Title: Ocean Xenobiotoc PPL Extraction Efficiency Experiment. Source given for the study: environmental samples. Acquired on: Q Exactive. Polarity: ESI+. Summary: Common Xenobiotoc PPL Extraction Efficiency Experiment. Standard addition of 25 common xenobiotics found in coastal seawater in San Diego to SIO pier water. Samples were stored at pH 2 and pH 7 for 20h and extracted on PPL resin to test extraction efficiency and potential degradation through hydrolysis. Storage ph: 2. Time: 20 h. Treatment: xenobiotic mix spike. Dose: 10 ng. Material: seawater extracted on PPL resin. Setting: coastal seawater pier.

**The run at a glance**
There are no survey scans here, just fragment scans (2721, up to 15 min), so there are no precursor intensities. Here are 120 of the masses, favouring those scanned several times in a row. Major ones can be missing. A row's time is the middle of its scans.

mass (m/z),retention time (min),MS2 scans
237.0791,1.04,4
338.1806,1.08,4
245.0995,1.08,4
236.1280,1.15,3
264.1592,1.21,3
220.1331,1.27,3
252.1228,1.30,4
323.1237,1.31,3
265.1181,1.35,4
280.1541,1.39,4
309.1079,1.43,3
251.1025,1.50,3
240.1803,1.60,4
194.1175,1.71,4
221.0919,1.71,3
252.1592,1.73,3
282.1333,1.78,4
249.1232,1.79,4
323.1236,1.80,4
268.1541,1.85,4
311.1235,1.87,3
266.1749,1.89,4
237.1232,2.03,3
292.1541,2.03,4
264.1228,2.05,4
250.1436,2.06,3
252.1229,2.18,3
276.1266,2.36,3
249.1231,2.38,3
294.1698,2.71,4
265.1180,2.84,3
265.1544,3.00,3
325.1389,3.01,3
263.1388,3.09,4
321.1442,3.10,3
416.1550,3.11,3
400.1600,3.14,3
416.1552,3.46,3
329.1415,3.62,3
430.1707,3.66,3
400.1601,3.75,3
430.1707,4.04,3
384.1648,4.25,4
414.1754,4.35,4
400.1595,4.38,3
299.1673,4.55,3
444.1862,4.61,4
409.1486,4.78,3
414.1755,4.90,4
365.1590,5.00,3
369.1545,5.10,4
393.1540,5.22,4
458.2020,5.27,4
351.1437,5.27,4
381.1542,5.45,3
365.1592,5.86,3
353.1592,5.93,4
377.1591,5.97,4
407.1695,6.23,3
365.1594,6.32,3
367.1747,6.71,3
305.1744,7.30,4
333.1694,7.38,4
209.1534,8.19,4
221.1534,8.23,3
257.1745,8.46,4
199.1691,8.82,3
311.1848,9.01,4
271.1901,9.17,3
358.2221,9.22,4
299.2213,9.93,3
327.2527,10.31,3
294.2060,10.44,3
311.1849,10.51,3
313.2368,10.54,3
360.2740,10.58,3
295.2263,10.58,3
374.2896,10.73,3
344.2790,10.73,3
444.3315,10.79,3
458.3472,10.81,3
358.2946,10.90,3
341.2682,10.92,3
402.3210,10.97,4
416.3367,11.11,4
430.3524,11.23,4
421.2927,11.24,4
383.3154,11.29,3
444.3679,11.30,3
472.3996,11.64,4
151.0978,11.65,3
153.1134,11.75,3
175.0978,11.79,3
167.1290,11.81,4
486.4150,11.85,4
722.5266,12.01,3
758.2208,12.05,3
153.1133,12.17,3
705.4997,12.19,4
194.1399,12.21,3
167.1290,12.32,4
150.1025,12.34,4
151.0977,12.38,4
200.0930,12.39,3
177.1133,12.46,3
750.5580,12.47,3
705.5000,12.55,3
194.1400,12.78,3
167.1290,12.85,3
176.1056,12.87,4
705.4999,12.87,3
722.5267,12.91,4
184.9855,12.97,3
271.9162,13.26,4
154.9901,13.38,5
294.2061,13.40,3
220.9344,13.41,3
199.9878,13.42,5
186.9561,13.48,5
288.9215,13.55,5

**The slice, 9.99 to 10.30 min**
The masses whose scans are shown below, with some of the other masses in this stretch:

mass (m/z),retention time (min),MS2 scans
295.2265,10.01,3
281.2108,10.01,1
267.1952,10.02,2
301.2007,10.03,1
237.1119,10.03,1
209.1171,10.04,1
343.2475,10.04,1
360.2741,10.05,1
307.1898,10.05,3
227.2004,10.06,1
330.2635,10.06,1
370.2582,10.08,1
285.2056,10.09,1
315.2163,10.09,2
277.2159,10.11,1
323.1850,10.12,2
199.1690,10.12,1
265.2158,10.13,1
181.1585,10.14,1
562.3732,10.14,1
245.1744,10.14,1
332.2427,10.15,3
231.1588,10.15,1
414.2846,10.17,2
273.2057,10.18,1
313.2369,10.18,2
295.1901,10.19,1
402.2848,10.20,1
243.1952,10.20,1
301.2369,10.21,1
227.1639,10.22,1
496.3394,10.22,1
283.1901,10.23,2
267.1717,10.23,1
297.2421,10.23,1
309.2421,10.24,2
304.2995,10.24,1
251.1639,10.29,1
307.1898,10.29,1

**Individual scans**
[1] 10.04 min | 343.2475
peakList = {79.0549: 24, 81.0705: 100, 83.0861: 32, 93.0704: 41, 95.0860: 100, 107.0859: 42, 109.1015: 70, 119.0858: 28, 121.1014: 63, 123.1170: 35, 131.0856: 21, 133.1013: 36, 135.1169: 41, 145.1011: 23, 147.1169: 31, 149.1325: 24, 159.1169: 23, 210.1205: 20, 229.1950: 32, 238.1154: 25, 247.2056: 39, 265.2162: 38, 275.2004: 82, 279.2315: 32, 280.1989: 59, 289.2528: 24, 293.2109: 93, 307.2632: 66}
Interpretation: Likely formula C19H34O5 ([M+H]+, ion C19H35O5+).
Annotated peaks:
  293.2109 C18H29O3+
  279.2315 C18H31O2+ (loss of CH2O2 + H2O)
  275.2004 C18H27O2+
  265.2162 C17H29O2+ (loss of C2H6O3)
  247.2056 C17H27O+
  229.1950 C17H25+
  159.1169 C12H15+
  149.1325 C11H17+ (loss of C8H18O5)
  147.1169 C11H15+
  145.1011 C11H13+
  135.1169 C10H15+
  131.0856 C10H11+
  123.1170 C9H15+
  119.0858 C9H11+
  109.1015 C8H13+
  107.0859 C8H11+
  95.0860 C7H11+
  93.0704 C7H9+
  83.0861 C6H11+
  81.0705 C6H9+
  79.0549 C6H7+

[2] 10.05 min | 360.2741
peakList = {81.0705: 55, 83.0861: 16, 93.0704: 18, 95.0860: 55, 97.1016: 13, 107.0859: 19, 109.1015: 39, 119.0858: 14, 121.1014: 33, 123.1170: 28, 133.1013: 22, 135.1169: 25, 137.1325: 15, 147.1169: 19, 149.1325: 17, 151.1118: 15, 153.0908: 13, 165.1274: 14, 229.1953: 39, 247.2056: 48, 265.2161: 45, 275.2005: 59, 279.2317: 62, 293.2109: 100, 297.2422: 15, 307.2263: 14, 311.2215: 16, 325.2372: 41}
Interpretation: Comes out with scan 1, and together they fit one molecule, C19H34O5, as [M+H]+ there and [M+NH4]+ here. That would make the ion C19H38NO5+.
Annotated peaks:
  325.2372 C19H33O4+ (loss of H2O + NH3)
  311.2215 C18H31O4+
  297.2422 C18H33O3+ (loss of CH5NO2)
  293.2109 C18H29O3+
  279.2317 C18H31O2+
  275.2005 C18H27O2+
  265.2161 C17H29O2+
  247.2056 C17H27O+
  229.1953 C17H25+
  165.1274 C11H17O+
  153.0908 C9H13O2+
  151.1118 C10H15O+
  149.1325 C11H17+
  147.1169 C11H15+
  137.1325 C10H17+
  135.1169 C10H15+
  123.1170 C9H15+
  119.0858 C9H11+
  109.1015 C8H13+
  107.0859 C8H11+
  97.1016 C7H13+
  95.0860 C7H11+
  93.0704 C7H9+
  83.0861 C6H11+
  81.0705 C6H9+

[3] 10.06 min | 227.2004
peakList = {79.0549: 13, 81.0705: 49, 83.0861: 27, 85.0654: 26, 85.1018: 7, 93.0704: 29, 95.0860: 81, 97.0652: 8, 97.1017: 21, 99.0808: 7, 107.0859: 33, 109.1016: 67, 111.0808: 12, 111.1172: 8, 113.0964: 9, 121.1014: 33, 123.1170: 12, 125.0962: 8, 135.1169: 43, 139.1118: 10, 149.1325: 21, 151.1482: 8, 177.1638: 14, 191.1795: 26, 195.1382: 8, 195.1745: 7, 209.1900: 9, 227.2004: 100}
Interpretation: Likely formula C14H26O2 ([M+H]+, ion C14H27O2+).
Annotated peaks:
  227.2004 C14H27O2+ (precursor)
  209.1900 C14H25O+ (loss of H2O)
  195.1745 C13H23O+ (loss of CH4O)
  191.1795 C14H23+ (loss of 2 H2O)
  177.1638 C13H21+
  151.1482 C11H19+ (loss of C3H8O2)
  149.1325 C11H17+
  139.1118 C9H15O+ (loss of C5H12O)
  125.0962 C8H13O+ (loss of C6H14O)
  123.1170 C9H15+ (loss of C5H12O2)
  113.0964 C7H13O+ (loss of C7H14O)
  111.1172 C8H15+ (loss of C6H12O2)
  111.0808 C7H11O+ (loss of C7H16O)
  109.1016 C8H13+ (loss of C6H14O2)
  107.0859 C8H11+
  99.0808 C6H11O+ (loss of C8H16O)
  97.1017 C7H13+ (loss of C7H14O2)
  97.0652 C6H9O+ (loss of C8H18O)
  95.0860 C7H11+ (loss of C7H16O2)
  93.0704 C7H9+
  85.1018 C6H13+ (loss of C8H14O2)
  85.0654 C5H9O+ (loss of C9H18O)
  83.0861 C6H11+ (loss of C8H16O2)
  81.0705 C6H9+ (loss of C8H18O2)
  79.0549 C6H7+

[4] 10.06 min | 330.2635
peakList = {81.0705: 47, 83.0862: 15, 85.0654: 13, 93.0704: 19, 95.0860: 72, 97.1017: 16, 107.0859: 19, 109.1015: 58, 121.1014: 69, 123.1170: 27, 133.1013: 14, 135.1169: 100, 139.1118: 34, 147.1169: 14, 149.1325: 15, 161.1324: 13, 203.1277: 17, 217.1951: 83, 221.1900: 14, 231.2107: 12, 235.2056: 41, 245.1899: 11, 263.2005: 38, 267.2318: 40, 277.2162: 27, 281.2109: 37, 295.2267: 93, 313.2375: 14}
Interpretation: Likely formula C18H32O4 ([M+NH4]+, ion C18H36NO4+).
Annotated peaks:
  313.2375 C18H33O4+ (loss of NH3)
  295.2267 C18H31O3+ (loss of H2O + NH3)
  281.2109 C17H29O3+
  277.2162 C18H29O2+ (loss of 2 H2O + NH3)
  267.2318 C17H31O2+ (loss of CH5NO2)
  263.2005 C17H27O2+
  245.1899 C17H25O+
  235.2056 C16H27O+
  231.2107 C17H27+
  221.1900 C15H25O+
  217.1951 C16H25+
  203.1277 C10H19O4+ (loss of C8H17N)
  161.1324 C12H17+
  149.1325 C11H17+
  147.1169 C11H15+
  139.1118 C9H15O+ (loss of C9H21NO3)
  135.1169 C10H15+
  123.1170 C9H15+
  109.1015 C8H13+
  107.0859 C8H11+
  97.1017 C7H13+
  95.0860 C7H11+
  93.0704 C7H9+
  85.0654 C5H9O+
  83.0862 C6H11+
  81.0705 C6H9+

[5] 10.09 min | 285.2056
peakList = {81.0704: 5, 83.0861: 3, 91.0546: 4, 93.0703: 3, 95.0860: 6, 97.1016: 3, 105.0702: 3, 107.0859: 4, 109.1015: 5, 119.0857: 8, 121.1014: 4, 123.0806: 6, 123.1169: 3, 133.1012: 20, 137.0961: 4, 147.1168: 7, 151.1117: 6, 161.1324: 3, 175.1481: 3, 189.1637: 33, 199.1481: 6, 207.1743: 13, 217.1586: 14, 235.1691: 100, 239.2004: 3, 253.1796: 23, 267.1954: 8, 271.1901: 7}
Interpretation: Likely formula C16H28O4 ([M+H]+, ion C16H29O4+).
Annotated peaks:
  271.1901 C15H27O4+ (loss of CH2)
  267.1954 C16H27O3+ (loss of H2O)
  253.1796 C15H25O3+ (loss of CH4O)
  235.1691 C15H23O2+
  217.1586 C15H21O+
  207.1743 C14H23O+ (loss of C2H6O3)
  199.1481 C15H19+
  189.1637 C14H21+
  151.1117 C10H15O+ (loss of C6H14O3)
  147.1168 C11H15+
  137.0961 C9H13O+ (loss of C7H16O3)
  123.0806 C8H11O+ (loss of C8H18O3)
  119.0857 C9H11+
  109.1015 C8H13+ (loss of C8H16O4)
  95.0860 C7H11+ (loss of C9H18O4)
  81.0704 C6H9+

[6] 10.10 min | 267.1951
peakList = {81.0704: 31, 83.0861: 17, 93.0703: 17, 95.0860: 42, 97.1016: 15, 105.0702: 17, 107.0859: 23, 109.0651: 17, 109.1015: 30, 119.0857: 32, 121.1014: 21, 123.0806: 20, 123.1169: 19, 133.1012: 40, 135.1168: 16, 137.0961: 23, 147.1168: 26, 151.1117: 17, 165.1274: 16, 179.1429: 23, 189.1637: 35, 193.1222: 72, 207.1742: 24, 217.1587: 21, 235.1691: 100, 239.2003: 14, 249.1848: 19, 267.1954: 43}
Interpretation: Appears at about the same time as scan 5, and the two masses fit one molecule, C16H28O4, as [M+H]+ there and [M+H-H2O]+ here. So this ion is probably C16H27O3+.
Annotated peaks:
  267.1954 C16H27O3+ (precursor)
  249.1848 C16H25O2+ (loss of H2O)
  239.2003 C15H27O2+ (loss of CO)
  235.1691 C15H23O2+ (loss of CH4O)
  217.1587 C15H21O+
  207.1742 C14H23O+ (loss of C2H4O2)
  193.1222 C12H17O2+ (loss of C4H10O)
  189.1637 C14H21+ (loss of C2H6O3)
  179.1429 C12H19O+ (loss of C4H8O2)
  165.1274 C11H17O+ (loss of C5H10O2)
  151.1117 C10H15O+ (loss of C6H12O2)
  147.1168 C11H15+ (loss of C5H12O3)
  137.0961 C9H13O+ (loss of C7H14O2)
  135.1168 C10H15+ (loss of C6H12O3)
  123.1169 C9H15+ (loss of C7H12O3)
  123.0806 C8H11O+ (loss of C8H16O2)
  119.0857 C9H11+ (loss of C7H16O3)
  109.1015 C8H13+ (loss of C8H14O3)
  109.0651 C7H9O+ (loss of C9H18O2)
  107.0859 C8H11+ (loss of C8H16O3)
  105.0702 C8H9+ (loss of C8H18O3)
  97.1016 C7H13+ (loss of C9H14O3)
  95.0860 C7H11+ (loss of C9H16O3)
  93.0703 C7H9+ (loss of C9H18O3)
  83.0861 C6H11+ (loss of C10H16O3)
  81.0704 C6H9+ (loss of C10H18O3)

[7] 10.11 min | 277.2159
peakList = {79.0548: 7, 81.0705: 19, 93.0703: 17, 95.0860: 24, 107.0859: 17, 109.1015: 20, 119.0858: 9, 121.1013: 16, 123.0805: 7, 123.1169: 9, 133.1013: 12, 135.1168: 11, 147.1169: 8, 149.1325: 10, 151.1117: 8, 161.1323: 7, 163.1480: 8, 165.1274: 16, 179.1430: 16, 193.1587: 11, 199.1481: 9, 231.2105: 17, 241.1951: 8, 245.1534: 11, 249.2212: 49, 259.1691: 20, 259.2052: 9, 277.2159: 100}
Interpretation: Comes out with scan 4, and together they fit one molecule, C18H32O4, as [M+NH4]+ there and [M+H-2H2O]+ here. The ion is then C18H29O2+.
Annotated peaks:
  277.2159 C18H29O2+ (precursor)
  249.2212 C17H29O+ (loss of CO)
  241.1951 C18H25+ (loss of 2 H2O)
  231.2105 C17H27+ (loss of CH2O2)
  199.1481 C15H19+
  193.1587 C13H21O+ (loss of C5H8O)
  179.1430 C12H19O+ (loss of C6H10O)
  165.1274 C11H17O+ (loss of C7H12O)
  163.1480 C12H19+ (loss of C6H10O2)
  161.1323 C12H17+ (loss of C6H12O2)
  151.1117 C10H15O+ (loss of C8H14O)
  149.1325 C11H17+ (loss of C7H12O2)
  147.1169 C11H15+ (loss of C7H14O2)
  135.1168 C10H15+ (loss of C8H14O2)
  123.1169 C9H15+ (loss of C9H14O2)
  123.0805 C8H11O+ (loss of C10H18O)
  119.0858 C9H11+ (loss of C9H18O2)
  109.1015 C8H13+ (loss of C10H16O2)
  107.0859 C8H11+ (loss of C10H18O2)
  95.0860 C7H11+ (loss of C11H18O2)
  93.0703 C7H9+ (loss of C11H20O2)
  81.0705 C6H9+ (loss of C12H20O2)
  79.0548 C6H7+ (loss of C12H22O2)

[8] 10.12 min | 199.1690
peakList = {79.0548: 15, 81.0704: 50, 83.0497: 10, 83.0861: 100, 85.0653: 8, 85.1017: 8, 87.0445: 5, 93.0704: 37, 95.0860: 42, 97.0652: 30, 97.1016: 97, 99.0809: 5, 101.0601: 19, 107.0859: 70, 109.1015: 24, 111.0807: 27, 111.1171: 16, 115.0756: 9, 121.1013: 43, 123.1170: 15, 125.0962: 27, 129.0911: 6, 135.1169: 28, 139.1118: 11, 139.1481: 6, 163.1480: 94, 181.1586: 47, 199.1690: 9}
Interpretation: [M+H]+ of C12H22O2: 5-Dodecanolide, CCCCCCCC1CCCC(=O)O1, or an isomer much like it.
Candidates for C12H22O2 [M+H]+, with the chance of each:
  5-Dodecanolide, CCCCCCCC1CCCC(=O)O1: 0.35
  gamma-Dodecalactone, CCCCCCCCC1CCC(=O)O1: 0.05
  7-Hexyloxepan-2-one, CCCCCCC1CCCCC(=O)O1: 0.05
  not listed: 0.55
Annotated peaks:
  199.1690 C12H23O2+ (precursor)
  181.1586 C12H21O+ (loss of H2O)
  163.1480 C12H19+ (loss of 2 H2O)
  139.1481 C10H19+ (loss of C2H4O2)
  139.1118 C9H15O+ (loss of C3H8O)
  135.1169 C10H15+
  129.0911 C7H13O2+ (loss of C5H10)
  125.0962 C8H13O+ (loss of C4H10O)
  123.1170 C9H15+ (loss of C3H8O2)
  115.0756 C6H11O2+ (loss of C6H12)
  111.1171 C8H15+ (loss of C4H8O2)
  111.0807 C7H11O+ (loss of C5H12O)
  109.1015 C8H13+ (loss of C4H10O2)
  107.0859 C8H11+
  101.0601 C5H9O2+ (loss of C7H14)
  99.0809 C6H11O+ (loss of C6H12O)
  97.1016 C7H13+ (loss of C5H10O2)
  97.0652 C6H9O+ (loss of C6H14O)
  95.0860 C7H11+ (loss of C5H12O2)
  93.0704 C7H9+
  87.0445 C4H7O2+ (loss of C8H16)
  85.1017 C6H13+ (loss of C6H10O2)
  85.0653 C5H9O+ (loss of C7H14O)
  83.0861 C6H11+ (loss of C6H12O2)
  83.0497 C5H7O+ (loss of C7H16O)
  81.0704 C6H9+ (loss of C6H14O2)
  79.0548 C6H7+

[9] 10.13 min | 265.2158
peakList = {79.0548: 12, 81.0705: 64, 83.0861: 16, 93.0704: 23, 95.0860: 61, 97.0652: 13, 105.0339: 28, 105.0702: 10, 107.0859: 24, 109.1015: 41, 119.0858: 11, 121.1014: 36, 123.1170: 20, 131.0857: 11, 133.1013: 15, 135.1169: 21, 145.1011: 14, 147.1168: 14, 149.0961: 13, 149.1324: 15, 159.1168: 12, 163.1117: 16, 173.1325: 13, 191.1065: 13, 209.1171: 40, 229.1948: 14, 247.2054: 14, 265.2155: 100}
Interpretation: The ion is C17H29O2+. Likely class: Fatty Acyls. A better scan would help confirm this.
Annotated peaks:
  265.2155 C17H29O2+ (precursor)
  247.2054 C17H27O+ (loss of H2O)
  229.1948 C17H25+ (loss of 2 H2O)
  163.1117 C11H15O+ (loss of C6H14O)
  149.1324 C11H17+ (loss of C6H12O2)
  149.0961 C10H13O+ (loss of C7H16O)
  147.1168 C11H15+ (loss of C6H14O2)
  145.1011 C11H13+
  135.1169 C10H15+ (loss of C7H14O2)
  131.0857 C10H11+
  123.1170 C9H15+ (loss of C8H14O2)
  119.0858 C9H11+ (loss of C8H18O2)
  109.1015 C8H13+ (loss of C9H16O2)
  107.0859 C8H11+ (loss of C9H18O2)
  105.0702 C8H9+ (loss of C9H20O2)
  105.0339 C7H5O+
  97.0652 C6H9O+ (loss of C11H20O)
  95.0860 C7H11+ (loss of C10H18O2)
  93.0704 C7H9+ (loss of C10H20O2)
  83.0861 C6H11+ (loss of C11H18O2)
  81.0705 C6H9+ (loss of C11H20O2)
  79.0548 C6H7+ (loss of C11H22O2)

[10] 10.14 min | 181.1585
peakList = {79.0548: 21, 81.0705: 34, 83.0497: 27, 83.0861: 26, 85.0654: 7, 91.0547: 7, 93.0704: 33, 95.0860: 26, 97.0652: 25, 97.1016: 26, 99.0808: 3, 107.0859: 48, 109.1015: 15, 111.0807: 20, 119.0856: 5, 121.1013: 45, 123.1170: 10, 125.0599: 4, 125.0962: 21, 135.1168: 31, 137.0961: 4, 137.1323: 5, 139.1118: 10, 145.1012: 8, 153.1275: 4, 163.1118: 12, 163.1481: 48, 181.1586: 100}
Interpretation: Comes out with scan 8, and the two masses fit one molecule, C12H22O2, as [M+H]+ there and [M+H-H2O]+ here. The ion is then C12H21O+.
Annotated peaks:
  181.1586 C12H21O+ (precursor)
  163.1481 C12H19+ (loss of H2O)
  153.1275 C10H17O+ (loss of C2H4)
  139.1118 C9H15O+ (loss of C3H6)
  137.1323 C10H17+ (loss of C2H4O)
  137.0961 C9H13O+ (loss of C3H8)
  135.1168 C10H15+ (loss of C2H6O)
  125.0962 C8H13O+ (loss of C4H8)
  123.1170 C9H15+ (loss of C3H6O)
  119.0856 C9H11+
  111.0807 C7H11O+ (loss of C5H10)
  109.1015 C8H13+ (loss of C4H8O)
  107.0859 C8H11+ (loss of C4H10O)
  99.0808 C6H11O+ (loss of C6H10)
  97.1016 C7H13+ (loss of C5H8O)
  97.0652 C6H9O+ (loss of C6H12)
  95.0860 C7H11+ (loss of C5H10O)
  93.0704 C7H9+ (loss of C5H12O)
  91.0547 C7H7+
  85.0654 C5H9O+ (loss of C7H12)
  83.0861 C6H11+ (loss of C6H10O)
  83.0497 C5H7O+ (loss of C7H14)
  81.0705 C6H9+ (loss of C6H12O)
  79.0548 C6H7+ (loss of C6H14O)

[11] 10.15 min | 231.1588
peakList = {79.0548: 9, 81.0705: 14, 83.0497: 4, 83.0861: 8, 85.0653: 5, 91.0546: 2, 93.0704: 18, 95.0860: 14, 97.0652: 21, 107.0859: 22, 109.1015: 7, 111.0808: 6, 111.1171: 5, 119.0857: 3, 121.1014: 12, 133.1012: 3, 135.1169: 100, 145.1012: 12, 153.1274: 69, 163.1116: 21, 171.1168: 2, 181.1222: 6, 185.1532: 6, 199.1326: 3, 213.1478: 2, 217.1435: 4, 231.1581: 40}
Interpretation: The ion is C12H23O4+.
Annotated peaks:
  231.1581 C12H23O4+ (precursor)
  217.1435 C11H21O4+ (loss of CH2)
  185.1532 C11H21O2+ (loss of CH2O2)
  181.1222 C11H17O2+
  163.1116 C11H15O+
  153.1274 C10H17O+ (loss of C2H6O3)
  145.1012 C11H13+
  135.1169 C10H15+
  111.1171 C8H15+ (loss of C4H8O4)
  111.0808 C7H11O+ (loss of C5H12O3)
  109.1015 C8H13+ (loss of C4H10O4)
  107.0859 C8H11+
  97.0652 C6H9O+ (loss of C6H14O3)
  95.0860 C7H11+ (loss of C5H12O4)
  93.0704 C7H9+
  85.0653 C5H9O+ (loss of C7H14O3)
  83.0861 C6H11+ (loss of C6H12O4)
  81.0705 C6H9+ (loss of C6H14O4)
  79.0548 C6H7+

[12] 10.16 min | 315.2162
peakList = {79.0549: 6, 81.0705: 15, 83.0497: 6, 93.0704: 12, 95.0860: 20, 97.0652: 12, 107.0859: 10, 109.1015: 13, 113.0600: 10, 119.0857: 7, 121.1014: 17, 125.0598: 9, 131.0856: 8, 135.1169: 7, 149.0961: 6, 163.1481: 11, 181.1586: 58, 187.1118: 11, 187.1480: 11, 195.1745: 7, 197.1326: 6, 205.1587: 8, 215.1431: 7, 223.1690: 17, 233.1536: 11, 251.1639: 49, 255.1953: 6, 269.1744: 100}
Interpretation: Likely formula C17H30O5 ([M+H]+, ion C17H31O5+).
Annotated peaks:
  269.1744 C15H25O4+ (loss of C2H6O)
  255.1953 C15H27O3+ (loss of C2H4O2)
  251.1639 C15H23O3+
  233.1536 C15H21O2+
  223.1690 C14H23O2+ (loss of C3H8O3)
  215.1431 C15H19O+
  205.1587 C14H21O+
  197.1326 C15H17+
  195.1745 C13H23O+ (loss of C4H8O4)
  187.1480 C14H19+
  181.1586 C12H21O+ (loss of C5H10O4)
  163.1481 C12H19+ (loss of C5H12O5)
  149.0961 C10H13O+
  135.1169 C10H15+ (loss of C7H16O5)
  131.0856 C10H11+
  125.0598 C7H9O2+ (loss of C10H22O3)
  119.0857 C9H11+
  113.0600 C6H9O2+
  109.1015 C8H13+
  107.0859 C8H11+
  97.0652 C6H9O+
  95.0860 C7H11+
  93.0704 C7H9+
  83.0497 C5H7O+
  81.0705 C6H9+
  79.0549 C6H7+

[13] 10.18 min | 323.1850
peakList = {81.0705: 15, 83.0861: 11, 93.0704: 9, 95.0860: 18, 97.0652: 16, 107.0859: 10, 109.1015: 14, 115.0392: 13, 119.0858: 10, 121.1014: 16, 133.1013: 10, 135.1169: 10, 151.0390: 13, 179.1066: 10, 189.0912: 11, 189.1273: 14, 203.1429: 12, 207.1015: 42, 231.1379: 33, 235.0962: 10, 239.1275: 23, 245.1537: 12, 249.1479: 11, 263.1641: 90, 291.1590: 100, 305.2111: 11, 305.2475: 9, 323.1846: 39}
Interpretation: Likely formula C18H26O5 ([M+H]+, ion C18H27O5+).
Annotated peaks:
  323.1846 C18H27O5+ (precursor)
  291.1590 C17H23O4+ (loss of CH4O)
  263.1641 C16H23O3+ (loss of C2H4O2)
  245.1537 C16H21O2+ (loss of C2H6O3)
  239.1275 C13H19O4+ (loss of C5H8O)
  235.0962 C13H15O4+ (loss of C5H12O)
  231.1379 C15H19O2+ (loss of C3H8O3)
  207.1015 C12H15O3+ (loss of C6H12O2)
  203.1429 C14H19O+ (loss of C4H8O4)
  189.1273 C13H17O+ (loss of C5H10O4)
  189.0912 C12H13O2+ (loss of C6H14O3)
  179.1066 C11H15O2+ (loss of C7H12O3)
  151.0390 C8H7O3+ (loss of C10H20O2)
  135.1169 C10H15+ (loss of C8H12O5)
  119.0858 C9H11+
  115.0392 C5H7O3+
  109.1015 C8H13+
  107.0859 C8H11+
  97.0652 C6H9O+
  95.0860 C7H11+
  93.0704 C7H9+
  83.0861 C6H11+
  81.0705 C6H9+

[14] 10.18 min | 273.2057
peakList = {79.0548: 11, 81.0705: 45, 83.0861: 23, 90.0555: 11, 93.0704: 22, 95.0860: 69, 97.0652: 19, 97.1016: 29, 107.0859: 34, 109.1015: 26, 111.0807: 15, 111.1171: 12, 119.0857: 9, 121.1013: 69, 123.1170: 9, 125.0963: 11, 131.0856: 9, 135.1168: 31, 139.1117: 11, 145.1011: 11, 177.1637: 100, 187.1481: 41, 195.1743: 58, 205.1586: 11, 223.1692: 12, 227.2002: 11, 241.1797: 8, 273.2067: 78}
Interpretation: Likely formula C15H28O4 ([M+H]+, ion C15H29O4+). Likely class: Fatty Acyls.
Candidates for C15H28O4 [M+H]+, with the chance of each:
  14-methoxy-14-oxotetradecanoic acid, COC(=O)CCCCCCCCCCCCC(=O)O: 0.43
  Pentadecanedioic acid, O=C(O)CCCCCCCCCCCCCC(=O)O: 0.06
  not listed: 0.51
Annotated peaks:
  273.2067 C15H29O4+ (precursor)
  241.1797 C14H25O3+ (loss of CH4O)
  227.2002 C14H27O2+ (loss of CH2O2)
  223.1692 C14H23O2+
  205.1586 C14H21O+
  195.1743 C13H23O+ (loss of C2H6O3)
  187.1481 C14H19+
  177.1637 C13H21+
  145.1011 C11H13+
  139.1117 C9H15O+ (loss of C6H14O3)
  135.1168 C10H15+
  131.0856 C10H11+
  125.0963 C8H13O+ (loss of C7H16O3)
  123.1170 C9H15+ (loss of C6H14O4)
  119.0857 C9H11+
  111.1171 C8H15+ (loss of C7H14O4)
  111.0807 C7H11O+ (loss of C8H18O3)
  109.1015 C8H13+ (loss of C7H16O4)
  107.0859 C8H11+
  97.1016 C7H13+ (loss of C8H16O4)
  97.0652 C6H9O+ (loss of C9H20O3)
  95.0860 C7H11+ (loss of C8H18O4)
  93.0704 C7H9+
  83.0861 C6H11+ (loss of C9H18O4)
  81.0705 C6H9+ (loss of C9H20O4)
  79.0548 C6H7+

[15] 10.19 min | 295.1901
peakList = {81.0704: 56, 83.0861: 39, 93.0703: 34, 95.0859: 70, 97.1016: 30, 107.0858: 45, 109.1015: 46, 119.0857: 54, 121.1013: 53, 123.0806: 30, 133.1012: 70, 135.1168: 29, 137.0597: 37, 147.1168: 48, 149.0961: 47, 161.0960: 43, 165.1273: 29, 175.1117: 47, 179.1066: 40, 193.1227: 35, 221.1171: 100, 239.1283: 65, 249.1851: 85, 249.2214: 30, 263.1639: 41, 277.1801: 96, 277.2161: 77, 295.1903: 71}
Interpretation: The ion is C17H27O4+.
Annotated peaks:
  295.1903 C17H27O4+ (precursor)
  277.1801 C17H25O3+ (loss of H2O)
  263.1639 C16H23O3+ (loss of CH4O)
  249.1851 C16H25O2+ (loss of CH2O2)
  239.1283 C13H19O4+ (loss of C4H8)
  221.1171 C13H17O3+ (loss of C4H10O)
  193.1227 C12H17O2+ (loss of C5H10O2)
  179.1066 C11H15O2+ (loss of C6H12O2)
  175.1117 C12H15O+ (loss of C5H12O3)
  165.1273 C11H17O+ (loss of C6H10O3)
  161.0960 C11H13O+ (loss of C6H14O3)
  149.0961 C10H13O+ (loss of C7H14O3)
  147.1168 C11H15+ (loss of C6H12O4)
  137.0597 C8H9O2+ (loss of C9H18O2)
  135.1168 C10H15+ (loss of C7H12O4)
  123.0806 C8H11O+ (loss of C9H16O3)
  119.0857 C9H11+ (loss of C8H16O4)
  109.1015 C8H13+ (loss of C9H14O4)
  107.0858 C8H11+ (loss of C9H16O4)
  97.1016 C7H13+ (loss of C10H14O4)
  95.0859 C7H11+
  93.0703 C7H9+
  83.0861 C6H11+
  81.0704 C6H9+

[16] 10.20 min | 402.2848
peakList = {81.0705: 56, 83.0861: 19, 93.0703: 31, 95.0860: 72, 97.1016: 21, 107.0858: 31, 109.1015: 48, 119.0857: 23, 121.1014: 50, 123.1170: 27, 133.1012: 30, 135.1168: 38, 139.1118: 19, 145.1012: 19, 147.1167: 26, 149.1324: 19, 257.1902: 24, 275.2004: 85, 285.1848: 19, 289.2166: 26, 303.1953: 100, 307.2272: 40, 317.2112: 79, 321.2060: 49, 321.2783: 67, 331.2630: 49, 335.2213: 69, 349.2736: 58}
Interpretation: Likely formula C21H36O6 ([M+NH4]+, ion C21H40NO6+).
Annotated peaks:
  321.2060 C19H29O4+
  317.2112 C20H29O3+
  307.2272 C19H31O3+
  303.1953 C19H27O3+
  289.2166 C19H29O2+
  285.1848 C19H25O2+
  275.2004 C18H27O2+
  257.1902 C18H25O+
  149.1324 C11H17+
  147.1167 C11H15+
  145.1012 C11H13+
  139.1118 C9H15O+
  135.1168 C10H15+
  123.1170 C9H15+
  119.0857 C9H11+
  109.1015 C8H13+
  107.0858 C8H11+
  97.1016 C7H13+
  95.0860 C7H11+
  93.0703 C7H9+
  83.0861 C6H11+
  81.0705 C6H9+

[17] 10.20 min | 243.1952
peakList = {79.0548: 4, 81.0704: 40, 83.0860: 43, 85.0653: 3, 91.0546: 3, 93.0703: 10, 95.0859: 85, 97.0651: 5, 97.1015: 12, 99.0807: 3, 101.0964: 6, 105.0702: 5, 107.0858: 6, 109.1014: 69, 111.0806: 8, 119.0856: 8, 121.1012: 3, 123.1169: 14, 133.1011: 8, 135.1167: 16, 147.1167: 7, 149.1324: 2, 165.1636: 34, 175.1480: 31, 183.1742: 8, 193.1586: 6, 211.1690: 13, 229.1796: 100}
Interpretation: Likely formula C14H26O3 ([M+H]+, ion C14H27O3+).
Candidates for C14H26O3 [M+H]+, with the chance of each:
  methyl 11-oxotridecanoate, CCC(=O)CCCCCCCCCC(=O)OC: 0.14
  not listed: 0.86
Annotated peaks:
  229.1796 C13H25O3+ (loss of CH2)
  211.1690 C13H23O2+ (loss of CH4O)
  193.1586 C13H21O+
  183.1742 C12H23O+ (loss of C2H4O2)
  175.1480 C13H19+
  165.1636 C12H21+ (loss of C2H6O3)
  147.1167 C11H15+
  123.1169 C9H15+ (loss of C5H12O3)
  119.0856 C9H11+
  111.0806 C7H11O+ (loss of C7H16O2)
  109.1014 C8H13+ (loss of C6H14O3)
  107.0858 C8H11+
  105.0702 C8H9+
  101.0964 C6H13O+ (loss of C8H14O2)
  97.1015 C7H13+ (loss of C7H14O3)
  97.0651 C6H9O+ (loss of C8H18O2)
  95.0859 C7H11+ (loss of C7H16O3)
  93.0703 C7H9+
  83.0860 C6H11+ (loss of C8H16O3)
  81.0704 C6H9+ (loss of C8H18O3)

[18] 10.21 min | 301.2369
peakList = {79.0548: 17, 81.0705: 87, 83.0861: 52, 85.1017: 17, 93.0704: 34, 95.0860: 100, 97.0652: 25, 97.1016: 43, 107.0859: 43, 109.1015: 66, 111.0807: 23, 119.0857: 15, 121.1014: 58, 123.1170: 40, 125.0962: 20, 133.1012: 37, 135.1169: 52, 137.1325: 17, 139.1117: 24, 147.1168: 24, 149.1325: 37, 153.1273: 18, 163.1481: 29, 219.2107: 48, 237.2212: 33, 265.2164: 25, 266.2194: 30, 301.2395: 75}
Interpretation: [M+H]+ of C17H32O4; a weak lead is Heptadecanedioic acid, O=C(O)CCCCCCCCCCCCCCCC(=O)O or something close to it. Likely class: Fatty Acyls.
Candidates for C17H32O4 [M+H]+, with the chance of each:
  Heptadecanedioic acid, O=C(O)CCCCCCCCCCCCCCCC(=O)O: 0.27
  not listed: 0.73
Annotated peaks:
  301.2395 C17H33O4+ (precursor)
  265.2164 C17H29O2+ (loss of 2 H2O)
  237.2212 C16H29O+ (loss of CH2O2 + H2O)
  219.2107 C16H27+
  163.1481 C12H19+
  153.1273 C10H17O+ (loss of C7H16O3)
  149.1325 C11H17+
  147.1168 C11H15+
  139.1117 C9H15O+ (loss of C8H18O3)
  137.1325 C10H17+ (loss of C7H16O4)
  135.1169 C10H15+
  125.0962 C8H13O+ (loss of C9H20O3)
  123.1170 C9H15+ (loss of C8H18O4)
  119.0857 C9H11+
  111.0807 C7H11O+ (loss of C10H22O3)
  109.1015 C8H13+ (loss of C9H20O4)
  107.0859 C8H11+
  97.1016 C7H13+
  97.0652 C6H9O+
  95.0860 C7H11+
  93.0704 C7H9+
  85.1017 C6H13+
  83.0861 C6H11+
  81.0705 C6H9+
  79.0548 C6H7+

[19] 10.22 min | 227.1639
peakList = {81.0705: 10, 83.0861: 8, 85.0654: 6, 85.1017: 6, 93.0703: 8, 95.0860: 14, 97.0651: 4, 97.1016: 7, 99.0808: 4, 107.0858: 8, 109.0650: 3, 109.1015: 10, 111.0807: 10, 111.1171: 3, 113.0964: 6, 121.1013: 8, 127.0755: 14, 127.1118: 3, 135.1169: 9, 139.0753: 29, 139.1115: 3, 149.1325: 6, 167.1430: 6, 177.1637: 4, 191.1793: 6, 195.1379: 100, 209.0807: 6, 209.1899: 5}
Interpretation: Likely formula C13H22O3 ([M+H]+, ion C13H23O3+).
Candidates for C13H22O3 [M+H]+, with the chance of each:
  Methyl dihydrojasmonate, CCCCCC1C(=O)CCC1CC(=O)OC: 0.39
  methyl 2-hexyl-3-oxocyclopentane-1-carboxylate, CCCCCCC1C(=O)CCC1C(=O)OC: 0.05
  not listed: 0.56
Annotated peaks:
  195.1379 C12H19O2+ (loss of CH4O)
  167.1430 C11H19O+ (loss of C2H4O2)
  149.1325 C11H17+ (loss of C2H6O3)
  139.0753 C8H11O2+ (loss of C5H12O)
  135.1169 C10H15+ (loss of C3H8O3)
  127.0755 C7H11O2+ (loss of C6H12O)
  113.0964 C7H13O+ (loss of C6H10O2)
  111.0807 C7H11O+ (loss of C6H12O2)
  109.1015 C8H13+ (loss of C5H10O3)
  107.0858 C8H11+ (loss of C5H12O3)
  99.0808 C6H11O+ (loss of C7H12O2)
  97.1016 C7H13+ (loss of C6H10O3)
  95.0860 C7H11+ (loss of C6H12O3)
  93.0703 C7H9+ (loss of C6H14O3)
  85.1017 C6H13+ (loss of C7H10O3)
  85.0654 C5H9O+ (loss of C8H14O2)
  83.0861 C6H11+ (loss of C7H12O3)
  81.0705 C6H9+ (loss of C7H14O3)

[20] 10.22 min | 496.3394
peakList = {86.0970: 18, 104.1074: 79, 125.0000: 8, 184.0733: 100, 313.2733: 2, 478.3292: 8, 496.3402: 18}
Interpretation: Fragments are those of a lysophosphatidylcholine. Mass fits LPC 16:0, C24H50NO7P, as [M+H]+.
Annotated peaks:
  496.3402 C24H51NO7P+ (precursor)
  478.3292 C24H49NO6P+ (loss of H2O)
  184.0733 C5H15NO4P+
  125.0000 C2H6O4P+
  104.1074 C5H14NO+
  86.0970 C5H12N+

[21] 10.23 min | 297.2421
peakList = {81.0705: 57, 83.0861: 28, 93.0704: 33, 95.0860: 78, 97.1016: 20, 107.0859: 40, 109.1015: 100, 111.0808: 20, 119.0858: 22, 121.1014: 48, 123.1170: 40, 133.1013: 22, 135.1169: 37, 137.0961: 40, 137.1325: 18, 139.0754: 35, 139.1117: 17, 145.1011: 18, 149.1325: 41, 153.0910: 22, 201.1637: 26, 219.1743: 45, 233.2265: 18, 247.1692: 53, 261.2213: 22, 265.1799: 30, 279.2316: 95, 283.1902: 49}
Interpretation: The ion is C18H33O3+.
Annotated peaks:
  279.2316 C18H31O2+ (loss of H2O)
  261.2213 C18H29O+ (loss of 2 H2O)
  233.2265 C17H29+ (loss of CH2O2 + H2O)
  219.1743 C15H23O+
  201.1637 C15H21+
  153.0910 C9H13O2+ (loss of C9H20O)
  149.1325 C11H17+ (loss of C7H16O3)
  145.1011 C11H13+
  139.1117 C9H15O+ (loss of C9H18O2)
  139.0754 C8H11O2+ (loss of C10H22O)
  137.1325 C10H17+ (loss of C8H16O3)
  137.0961 C9H13O+ (loss of C9H20O2)
  135.1169 C10H15+ (loss of C8H18O3)
  123.1170 C9H15+ (loss of C9H18O3)
  119.0858 C9H11+
  111.0808 C7H11O+ (loss of C11H22O2)
  109.1015 C8H13+ (loss of C10H20O3)
  107.0859 C8H11+ (loss of C10H22O3)
  97.1016 C7H13+
  95.0860 C7H11+
  93.0704 C7H9+
  83.0861 C6H11+
  81.0705 C6H9+

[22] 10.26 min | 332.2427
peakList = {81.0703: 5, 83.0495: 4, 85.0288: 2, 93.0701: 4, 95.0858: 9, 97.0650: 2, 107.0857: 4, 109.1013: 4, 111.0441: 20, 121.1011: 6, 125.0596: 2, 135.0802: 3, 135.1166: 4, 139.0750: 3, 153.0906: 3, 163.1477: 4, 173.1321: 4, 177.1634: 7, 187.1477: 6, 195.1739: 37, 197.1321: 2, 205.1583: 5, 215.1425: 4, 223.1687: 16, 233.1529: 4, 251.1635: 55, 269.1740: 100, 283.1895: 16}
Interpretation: Comes out with scan 12, and together they fit one molecule, C17H30O5, as [M+H]+ there and [M+NH4]+ here. The ion is then C17H34NO5+.

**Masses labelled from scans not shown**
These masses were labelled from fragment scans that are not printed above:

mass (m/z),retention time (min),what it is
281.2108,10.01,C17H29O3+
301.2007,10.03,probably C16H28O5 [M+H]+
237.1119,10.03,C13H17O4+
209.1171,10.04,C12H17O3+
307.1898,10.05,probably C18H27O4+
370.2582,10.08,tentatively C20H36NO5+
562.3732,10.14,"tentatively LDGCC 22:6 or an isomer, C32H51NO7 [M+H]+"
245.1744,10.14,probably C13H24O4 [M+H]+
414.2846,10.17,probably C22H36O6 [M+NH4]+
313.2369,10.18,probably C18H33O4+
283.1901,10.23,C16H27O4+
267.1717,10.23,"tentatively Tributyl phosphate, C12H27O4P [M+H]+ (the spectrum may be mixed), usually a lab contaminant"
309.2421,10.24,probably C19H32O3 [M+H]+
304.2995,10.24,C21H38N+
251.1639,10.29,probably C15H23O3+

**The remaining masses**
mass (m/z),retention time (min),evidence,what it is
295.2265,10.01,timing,probably [M+H-H2O]+ of the molecule that gives 330.2635 (C18H32O4)
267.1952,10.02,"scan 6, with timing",probably [M+H-H2O]+ of the molecule that gives 285.2056 (C16H28O4)
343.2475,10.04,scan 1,probably C19H34O5 [M+H]+
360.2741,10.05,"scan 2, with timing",probably [M+NH4]+ of the molecule that gives 343.2475 (C19H34O5)
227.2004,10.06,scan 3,probably C14H26O2 [M+H]+
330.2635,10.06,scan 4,probably C18H32O4 [M+NH4]+
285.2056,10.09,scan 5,probably C16H28O4 [M+H]+
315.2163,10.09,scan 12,probably C17H30O5 [M+H]+
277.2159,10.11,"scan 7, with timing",probably [M+H-2H2O]+ of the molecule that gives 330.2635 (C18H32O4)
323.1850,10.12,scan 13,probably C18H26O5 [M+H]+
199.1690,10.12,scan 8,"5-Dodecanolide or an isomer, C12H22O2 [M+H]+"
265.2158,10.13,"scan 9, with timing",probably [M+H-2H2O]+ of the molecule that gives 301.2369 (tentatively Heptadecanedioic acid or an isomer)
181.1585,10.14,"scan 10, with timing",probably [M+H-H2O]+ of the molecule that gives 199.1690 (5-Dodecanolide or an isomer)
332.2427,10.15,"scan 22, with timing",probably [M+NH4]+ of the molecule that gives 315.2163 (C17H30O5)
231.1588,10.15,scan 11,C12H23O4+
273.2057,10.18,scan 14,probably C15H28O4 [M+H]+
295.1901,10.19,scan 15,C17H27O4+
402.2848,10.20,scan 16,probably C21H36O6 [M+NH4]+
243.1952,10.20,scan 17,probably C14H26O3 [M+H]+
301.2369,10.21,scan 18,"tentatively Heptadecanedioic acid or an isomer, C17H32O4 [M+H]+"
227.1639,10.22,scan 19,probably C13H22O3 [M+H]+
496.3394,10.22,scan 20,"LPC 16:0, C24H50NO7P [M+H]+"
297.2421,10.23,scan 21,C18H33O3+
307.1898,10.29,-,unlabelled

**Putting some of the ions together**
- At 10.04 min, 2 masses probably come from one molecule, C19H34O5: 343.2475 [M+H]+ and 360.2741 [M+NH4]+.
- At 10.06 min, 3 masses probably come from one molecule, C18H32O4: 330.2635 [M+NH4]+, 295.2265 [M+H-H2O]+ and 277.2159 [M+H-2H2O]+.
- At 10.09 min, 2 masses probably come from one molecule, C16H28O4: 285.2056 [M+H]+ and 267.1952 [M+H-H2O]+.
- At 10.09 min, 2 masses probably come from one molecule, C17H30O5: 315.2163 [M+H]+ and 332.2427 [M+NH4]+.
- At 10.12 min, 2 masses probably come from one molecule, 5-Dodecanolide or an isomer (C12H22O2): 199.1690 [M+H]+ and 181.1585 [M+H-H2O]+.
- At 10.21 min, 2 masses probably come from one molecule, tentatively Heptadecanedioic acid or an isomer (C17H32O4): 301.2369 [M+H]+ and 265.2158 [M+H-2H2O]+.